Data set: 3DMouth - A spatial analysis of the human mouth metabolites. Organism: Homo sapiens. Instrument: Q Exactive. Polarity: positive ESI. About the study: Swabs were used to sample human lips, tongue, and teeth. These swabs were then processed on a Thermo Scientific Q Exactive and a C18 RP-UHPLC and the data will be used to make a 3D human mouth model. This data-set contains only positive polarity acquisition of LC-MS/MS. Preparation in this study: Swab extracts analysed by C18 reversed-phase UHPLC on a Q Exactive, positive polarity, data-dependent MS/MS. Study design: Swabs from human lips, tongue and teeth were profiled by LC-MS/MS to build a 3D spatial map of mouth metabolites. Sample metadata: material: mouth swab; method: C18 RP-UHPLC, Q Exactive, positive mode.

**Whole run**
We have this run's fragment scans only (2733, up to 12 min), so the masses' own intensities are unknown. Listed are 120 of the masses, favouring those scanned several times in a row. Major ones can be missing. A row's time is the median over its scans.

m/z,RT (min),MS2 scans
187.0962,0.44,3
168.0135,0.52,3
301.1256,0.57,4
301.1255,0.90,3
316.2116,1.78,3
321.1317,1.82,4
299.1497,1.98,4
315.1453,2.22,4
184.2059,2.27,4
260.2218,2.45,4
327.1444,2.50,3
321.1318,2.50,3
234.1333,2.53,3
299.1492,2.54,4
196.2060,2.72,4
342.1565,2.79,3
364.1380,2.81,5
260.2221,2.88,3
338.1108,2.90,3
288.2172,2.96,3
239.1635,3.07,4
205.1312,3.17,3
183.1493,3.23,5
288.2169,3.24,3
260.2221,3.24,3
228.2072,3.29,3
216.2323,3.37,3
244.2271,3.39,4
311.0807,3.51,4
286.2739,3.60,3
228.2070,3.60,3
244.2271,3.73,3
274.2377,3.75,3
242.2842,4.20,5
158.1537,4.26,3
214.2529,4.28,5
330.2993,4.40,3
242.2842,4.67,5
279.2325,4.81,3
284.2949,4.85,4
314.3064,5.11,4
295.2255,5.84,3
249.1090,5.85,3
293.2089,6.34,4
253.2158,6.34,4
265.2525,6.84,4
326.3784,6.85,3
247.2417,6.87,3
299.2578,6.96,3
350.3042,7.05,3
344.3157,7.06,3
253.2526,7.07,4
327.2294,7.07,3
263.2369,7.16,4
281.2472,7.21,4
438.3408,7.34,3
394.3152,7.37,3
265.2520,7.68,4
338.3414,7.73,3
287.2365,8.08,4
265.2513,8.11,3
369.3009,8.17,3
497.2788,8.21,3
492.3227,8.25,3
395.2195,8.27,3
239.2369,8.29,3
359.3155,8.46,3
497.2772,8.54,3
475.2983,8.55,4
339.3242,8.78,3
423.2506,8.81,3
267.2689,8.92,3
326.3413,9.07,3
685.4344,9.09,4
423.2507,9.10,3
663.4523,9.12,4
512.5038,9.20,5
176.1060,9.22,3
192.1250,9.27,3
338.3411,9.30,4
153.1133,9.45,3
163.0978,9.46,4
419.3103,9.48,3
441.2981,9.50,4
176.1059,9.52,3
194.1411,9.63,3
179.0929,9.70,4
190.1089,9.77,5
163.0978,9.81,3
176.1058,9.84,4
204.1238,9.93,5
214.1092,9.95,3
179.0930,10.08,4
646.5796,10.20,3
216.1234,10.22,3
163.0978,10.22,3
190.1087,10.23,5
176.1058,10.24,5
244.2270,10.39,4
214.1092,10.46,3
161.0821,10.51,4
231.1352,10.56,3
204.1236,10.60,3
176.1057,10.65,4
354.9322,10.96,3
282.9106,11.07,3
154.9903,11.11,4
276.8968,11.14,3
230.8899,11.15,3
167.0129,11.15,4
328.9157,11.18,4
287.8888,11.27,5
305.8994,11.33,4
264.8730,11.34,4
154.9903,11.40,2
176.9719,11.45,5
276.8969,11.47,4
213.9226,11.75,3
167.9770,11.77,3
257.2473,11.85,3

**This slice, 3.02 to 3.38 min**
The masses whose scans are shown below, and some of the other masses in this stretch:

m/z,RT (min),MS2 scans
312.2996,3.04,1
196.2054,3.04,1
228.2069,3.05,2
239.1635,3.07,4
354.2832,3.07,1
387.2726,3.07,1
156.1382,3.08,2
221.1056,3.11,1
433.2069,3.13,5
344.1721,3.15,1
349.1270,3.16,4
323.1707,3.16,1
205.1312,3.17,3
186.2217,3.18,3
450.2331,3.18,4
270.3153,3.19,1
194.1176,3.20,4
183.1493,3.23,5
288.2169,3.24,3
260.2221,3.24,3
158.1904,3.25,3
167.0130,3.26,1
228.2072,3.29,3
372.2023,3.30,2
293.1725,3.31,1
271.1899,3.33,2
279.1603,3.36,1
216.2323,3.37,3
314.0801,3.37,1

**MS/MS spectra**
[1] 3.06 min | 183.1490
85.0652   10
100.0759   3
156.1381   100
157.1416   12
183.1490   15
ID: Likely formula C10H18N2O ([M+H]+, ion C10H19N2O+). (p = 0.98).
Peaks:
m/z 183.1490 precursor
m/z 156.1381 C9H18NO+ loss of HCN
m/z 85.0652 C5H9O+ loss of C5H10N2

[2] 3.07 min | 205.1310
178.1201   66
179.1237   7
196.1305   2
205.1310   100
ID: Elutes with scan 1, and the two masses fit one molecule, C10H18N2O, as [M+H]+ there and [M+Na]+ here. The ion is then C10H18N2NaO+.
Peaks:
m/z 205.1310 precursor
m/z 178.1201 C9H17NNaO+ loss of HCN

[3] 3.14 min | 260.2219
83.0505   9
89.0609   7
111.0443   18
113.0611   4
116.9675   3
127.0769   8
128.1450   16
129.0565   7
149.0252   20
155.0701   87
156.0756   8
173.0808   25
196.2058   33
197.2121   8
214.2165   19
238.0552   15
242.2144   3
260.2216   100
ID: Likely formula C14H29NO3 ([M+H]+, ion C14H30NO3+).

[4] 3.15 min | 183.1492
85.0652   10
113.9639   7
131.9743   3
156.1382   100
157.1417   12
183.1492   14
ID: Likely formula C10H18N2O ([M+H]+, ion C10H19N2O+). (p = 0.97).
Peaks:
m/z 183.1492 precursor
m/z 156.1382 C9H18NO+ loss of HCN
m/z 85.0652 C5H9O+ loss of C5H10N2

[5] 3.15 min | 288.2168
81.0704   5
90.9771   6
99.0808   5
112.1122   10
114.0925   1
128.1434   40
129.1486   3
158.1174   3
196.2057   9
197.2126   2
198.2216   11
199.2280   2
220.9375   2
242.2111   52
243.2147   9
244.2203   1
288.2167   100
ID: Ion formula C15H30NO4+; adduct and structure open. (p = 1.00). Class: Carboxylic acids and derivatives.
Peaks:
m/z 288.2167 precursor
m/z 242.2111 C14H28NO2+ loss of CH2O2
m/z 198.2216 C13H28N+ loss of C2H2O4
m/z 196.2057 C13H26N+ loss of C2H4O4
m/z 158.1174 C8H16NO2+
m/z 128.1434 C8H18N+
m/z 112.1122 C7H14N+
m/z 99.0808 C6H11O+
m/z 81.0704 C6H9+

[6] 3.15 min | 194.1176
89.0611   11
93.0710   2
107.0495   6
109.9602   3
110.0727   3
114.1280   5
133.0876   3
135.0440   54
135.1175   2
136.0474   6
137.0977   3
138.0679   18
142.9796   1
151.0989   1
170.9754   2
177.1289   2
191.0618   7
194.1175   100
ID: Ion formula C11H16NO2+; adduct and structure open. (p = 0.99).
Peaks:
m/z 194.1175 precursor
m/z 137.0977 C9H13O+ loss of C2H3NO
m/z 135.0440 C8H7O2+ loss of C3H9N
m/z 107.0495 C7H7O+ loss of C4H9NO
m/z 93.0710 C7H9+

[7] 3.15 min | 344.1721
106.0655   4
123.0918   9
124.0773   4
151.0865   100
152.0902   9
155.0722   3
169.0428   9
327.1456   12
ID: Mass differences fit NH3 to 327.1456.

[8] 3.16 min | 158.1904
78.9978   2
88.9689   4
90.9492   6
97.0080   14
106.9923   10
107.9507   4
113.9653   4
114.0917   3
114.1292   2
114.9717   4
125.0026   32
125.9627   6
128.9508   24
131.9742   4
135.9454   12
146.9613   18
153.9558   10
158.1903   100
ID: Small ions: 114.1292 C7H16N+.

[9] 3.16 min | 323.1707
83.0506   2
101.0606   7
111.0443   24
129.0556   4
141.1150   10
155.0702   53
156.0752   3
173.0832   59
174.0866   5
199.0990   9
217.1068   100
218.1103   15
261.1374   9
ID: Ion formula C14H27O8+; adduct and structure open. (p = 0.98). Class: Fatty Acyls.
Peaks:
m/z 217.1068 C10H17O5+
m/z 155.0702 C8H11O3+
m/z 129.0556 C6H9O3+
m/z 111.0443 C6H7O2+
m/z 101.0606 C5H9O2+

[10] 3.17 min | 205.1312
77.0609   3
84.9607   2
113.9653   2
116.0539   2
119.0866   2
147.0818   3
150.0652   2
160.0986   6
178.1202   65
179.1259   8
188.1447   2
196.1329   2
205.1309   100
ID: Elutes with scan 1, and together they fit one molecule, C10H18N2O, as [M+H]+ there and [M+Na]+ here. So this ion is probably C10H18N2NaO+.
Peaks:
m/z 205.1309 precursor
m/z 178.1202 C9H17NNaO+ loss of HCN

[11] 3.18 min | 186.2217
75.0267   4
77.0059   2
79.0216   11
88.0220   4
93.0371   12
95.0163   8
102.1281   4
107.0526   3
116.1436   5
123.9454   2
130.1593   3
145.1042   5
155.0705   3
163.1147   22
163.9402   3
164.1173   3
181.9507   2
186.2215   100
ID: Ion formula probably C12H28N+. This spectrum alone may not be enough to confirm it.

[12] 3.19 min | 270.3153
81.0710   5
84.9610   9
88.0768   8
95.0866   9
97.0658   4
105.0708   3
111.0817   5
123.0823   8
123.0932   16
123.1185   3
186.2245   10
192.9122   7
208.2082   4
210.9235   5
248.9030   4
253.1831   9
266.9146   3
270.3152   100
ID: Ion formula probably C18H40N+.

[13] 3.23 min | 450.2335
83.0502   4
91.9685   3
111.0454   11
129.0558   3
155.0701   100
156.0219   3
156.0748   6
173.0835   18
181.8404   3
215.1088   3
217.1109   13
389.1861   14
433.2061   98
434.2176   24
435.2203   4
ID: [M+NH4]+ of C20H32O10, probably 1,4,7,14,17,20-hexaoxacyclohexacosane-8,13,21,26-tetrone, O=C1CCCCC(=O)OCCOCCOC(=O)CCCCC(=O)OCCOCCO1. (p = 0.73). Class: Carboxylic acids and derivatives.
Peaks:
m/z 433.2061 C20H33O10+ loss of NH3
m/z 155.0701 C8H11O3+
m/z 111.0454 C6H7O2+
Chance of each structure for C20H32O10 [M+NH4]+:
1,4,7,14,17,20-hexaoxacyclohexacosane-8,13,21,26-tetrone, O=C1CCCCC(=O)OCCOCCOC(=O)CCCCC(=O)OCCOCCO1 (0.73)
something else (0.27)

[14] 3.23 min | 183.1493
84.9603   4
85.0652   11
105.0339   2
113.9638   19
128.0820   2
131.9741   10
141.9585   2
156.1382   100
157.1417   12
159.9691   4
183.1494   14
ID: Likely formula C10H18N2O ([M+H]+, ion C10H19N2O+). This scan alone may not settle the call. (p = 0.86).
Peaks:
m/z 183.1494 precursor
m/z 156.1382 C9H18NO+ loss of HCN
m/z 85.0652 C5H9O+ loss of C5H10N2

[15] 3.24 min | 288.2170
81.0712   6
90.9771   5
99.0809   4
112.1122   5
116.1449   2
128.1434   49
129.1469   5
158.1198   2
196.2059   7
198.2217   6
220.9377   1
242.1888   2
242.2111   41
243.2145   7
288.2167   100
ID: Ion formula C15H30NO4+; adduct and structure open. (p = 1.00). Class: Carboxylic acids and derivatives.
Peaks:
m/z 288.2167 precursor
m/z 242.2111 C14H28NO2+ loss of CH2O2
m/z 198.2217 C13H28N+ loss of C2H2O4
m/z 196.2059 C13H26N+ loss of C2H4O4
m/z 128.1434 C8H18N+
m/z 112.1122 C7H14N+
m/z 99.0809 C6H11O+
m/z 81.0712 C6H9+

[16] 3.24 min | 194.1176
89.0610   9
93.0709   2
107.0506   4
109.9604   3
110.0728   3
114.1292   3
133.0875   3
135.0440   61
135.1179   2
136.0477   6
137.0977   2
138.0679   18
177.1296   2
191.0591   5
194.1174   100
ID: Ion formula C11H16NO2+; adduct and structure open. (p = 0.99).
Peaks:
m/z 194.1174 precursor
m/z 137.0977 C9H13O+ loss of C2H3NO
m/z 135.0440 C8H7O2+ loss of C3H9N
m/z 107.0506 C7H7O+ loss of C4H9NO

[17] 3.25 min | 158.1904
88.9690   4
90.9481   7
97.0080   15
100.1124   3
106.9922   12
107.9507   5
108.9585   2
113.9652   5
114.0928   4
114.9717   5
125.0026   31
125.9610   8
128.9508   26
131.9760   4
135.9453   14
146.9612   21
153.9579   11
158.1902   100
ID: Small ions: 100.1124 C6H14N+.

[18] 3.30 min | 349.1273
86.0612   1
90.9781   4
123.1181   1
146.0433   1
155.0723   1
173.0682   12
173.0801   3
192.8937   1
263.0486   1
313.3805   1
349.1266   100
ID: Small ions: 123.1181 C9H15+, 86.0612 C4H8NO+.

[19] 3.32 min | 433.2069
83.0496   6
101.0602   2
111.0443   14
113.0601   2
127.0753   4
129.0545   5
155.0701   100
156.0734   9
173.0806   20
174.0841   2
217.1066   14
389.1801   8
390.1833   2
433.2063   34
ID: [M+H]+ of C20H32O10; best candidate, uncertain: 1,4,7,14,17,20-hexaoxacyclohexacosane-8,13,21,26-tetrone, O=C1CCCCC(=O)OCCOCCOC(=O)CCCCC(=O)OCCOCCO1. (p = 0.67). Class: Carboxylic acids and derivatives.
Peaks:
m/z 433.2063 precursor
m/z 389.1801 C18H29O9+ loss of C2H4O
m/z 217.1066 C10H17O5+
m/z 173.0806 C8H13O4+
m/z 155.0701 C8H11O3+
m/z 129.0545 C6H9O3+
m/z 127.0753 C7H11O2+
m/z 111.0443 C6H7O2+
m/z 83.0496 C5H7O+
Chance of each structure for C20H32O10 [M+H]+:
1,4,7,14,17,20-hexaoxacyclohexacosane-8,13,21,26-tetrone, O=C1CCCCC(=O)OCCOCCOC(=O)CCCCC(=O)OCCOCCO1 (0.67)
something else (0.33)

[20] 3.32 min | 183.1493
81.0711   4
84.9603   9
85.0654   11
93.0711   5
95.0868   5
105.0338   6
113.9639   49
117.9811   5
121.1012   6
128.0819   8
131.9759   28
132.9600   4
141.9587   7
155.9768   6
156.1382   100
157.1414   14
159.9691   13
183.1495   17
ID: Likely formula C10H18N2O ([M+H]+, ion C10H19N2O+). (p = 0.90).
Peaks:
m/z 183.1495 precursor
m/z 156.1382 C9H18NO+ loss of HCN
m/z 121.1012 C9H13+ loss of CH6N2O
m/z 95.0868 C7H11+ loss of C3H8N2O
m/z 93.0711 C7H9+ loss of C3H10N2O
m/z 85.0654 C5H9O+ loss of C5H10N2
m/z 81.0711 C6H9+

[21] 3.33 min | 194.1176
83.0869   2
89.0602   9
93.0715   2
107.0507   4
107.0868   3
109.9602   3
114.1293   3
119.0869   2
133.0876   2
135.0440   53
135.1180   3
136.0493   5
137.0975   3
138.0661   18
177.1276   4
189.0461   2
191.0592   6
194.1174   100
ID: Ion formula C11H16NO2+; adduct and structure open. (p = 0.99).
Peaks:
m/z 194.1174 precursor
m/z 137.0975 C9H13O+ loss of C2H3NO
m/z 135.1180 C10H15+ loss of CHNO2
m/z 135.0440 C8H7O2+ loss of C3H9N
m/z 107.0868 C8H11+ loss of C3H5NO2
m/z 107.0507 C7H7O+ loss of C4H9NO
m/z 93.0715 C7H9+
m/z 83.0869 C6H11+

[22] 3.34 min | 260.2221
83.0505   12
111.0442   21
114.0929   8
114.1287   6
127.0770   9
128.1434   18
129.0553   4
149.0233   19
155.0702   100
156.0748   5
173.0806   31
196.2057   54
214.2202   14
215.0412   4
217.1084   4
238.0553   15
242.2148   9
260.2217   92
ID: Ion formula probably C14H30NO3+. This scan alone may not settle the call.

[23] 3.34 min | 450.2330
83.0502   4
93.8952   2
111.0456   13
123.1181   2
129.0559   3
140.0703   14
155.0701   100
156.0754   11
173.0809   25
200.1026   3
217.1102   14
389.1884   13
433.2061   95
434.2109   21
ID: [M+NH4]+ of C20H32O10, probably 1,4,7,14,17,20-hexaoxacyclohexacosane-8,13,21,26-tetrone, O=C1CCCCC(=O)OCCOCCOC(=O)CCCCC(=O)OCCOCCO1. (p = 0.73).
Peaks:
m/z 433.2061 C20H33O10+ loss of NH3
m/z 173.0809 C8H13O4+
m/z 155.0701 C8H11O3+
m/z 111.0456 C6H7O2+
m/z 83.0502 C5H7O+
Chance of each structure for C20H32O10 [M+NH4]+:
1,4,7,14,17,20-hexaoxacyclohexacosane-8,13,21,26-tetrone, O=C1CCCCC(=O)OCCOCCOC(=O)CCCCC(=O)OCCOCCO1 (0.73)
something else (0.27)

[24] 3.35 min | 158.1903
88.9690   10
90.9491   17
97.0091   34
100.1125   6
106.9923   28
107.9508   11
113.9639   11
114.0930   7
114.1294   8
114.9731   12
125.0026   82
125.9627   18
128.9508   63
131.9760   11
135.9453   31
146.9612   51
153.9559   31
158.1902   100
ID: Small ions: 114.1294 C7H16N+, 100.1125 C6H14N+.

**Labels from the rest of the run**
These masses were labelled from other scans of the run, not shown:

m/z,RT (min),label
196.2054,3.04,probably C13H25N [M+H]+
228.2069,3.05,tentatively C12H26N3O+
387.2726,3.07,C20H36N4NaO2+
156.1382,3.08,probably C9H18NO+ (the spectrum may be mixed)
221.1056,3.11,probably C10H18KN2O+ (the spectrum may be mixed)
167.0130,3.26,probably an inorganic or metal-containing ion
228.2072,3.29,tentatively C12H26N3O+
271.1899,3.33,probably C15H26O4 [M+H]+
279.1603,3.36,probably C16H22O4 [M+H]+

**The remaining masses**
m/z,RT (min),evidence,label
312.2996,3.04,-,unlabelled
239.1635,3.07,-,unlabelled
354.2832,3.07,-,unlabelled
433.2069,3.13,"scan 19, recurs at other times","tentatively 1,4,7,14,17,20-hexaoxacyclohexacosane-8,13,21,26-tetrone, C20H32O10 [M+H]+, usually a lab contaminant (perhaps background, or a peak's tail)"
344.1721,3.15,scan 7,unlabelled
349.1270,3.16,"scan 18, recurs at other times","unlabelled (perhaps background, or a peak's tail)"
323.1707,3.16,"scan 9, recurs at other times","C14H27O8+ (perhaps background, or a peak's tail)"
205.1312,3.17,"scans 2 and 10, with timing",probably [M+Na]+ of the molecule that gives 183.1493 (C10H18N2O)
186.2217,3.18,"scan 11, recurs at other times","tentatively C12H28N+ (perhaps background, or a peak's tail)"
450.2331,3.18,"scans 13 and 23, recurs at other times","likely 1,4,7,14,17,20-hexaoxacyclohexacosane-8,13,21,26-tetrone, C20H32O10 [M+NH4]+, usually a lab contaminant (perhaps background, or a peak's tail)"
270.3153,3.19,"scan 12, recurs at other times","tentatively C18H40N+ (perhaps background, or a peak's tail)"
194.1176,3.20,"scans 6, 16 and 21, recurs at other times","C11H16NO2+ (perhaps background, or a peak's tail)"
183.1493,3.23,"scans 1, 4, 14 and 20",probably C10H18N2O [M+H]+
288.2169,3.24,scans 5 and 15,C15H30NO4+
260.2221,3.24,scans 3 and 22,probably C14H29NO3 [M+H]+
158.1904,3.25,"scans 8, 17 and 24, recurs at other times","unlabelled (perhaps background, or a peak's tail)"
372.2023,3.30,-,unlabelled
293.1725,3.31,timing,probably [M+Na]+ of the molecule that gives 271.1899 (C15H26O4)
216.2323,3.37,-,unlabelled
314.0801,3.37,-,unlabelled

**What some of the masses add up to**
- At 3.23 min, 2 masses probably come from one molecule, C10H18N2O: 183.1493 [M+H]+ and 205.1312 [M+Na]+.
- At 3.33 min, 2 masses probably come from one molecule, C15H26O4: 271.1899 [M+H]+ and 293.1725 [M+Na]+.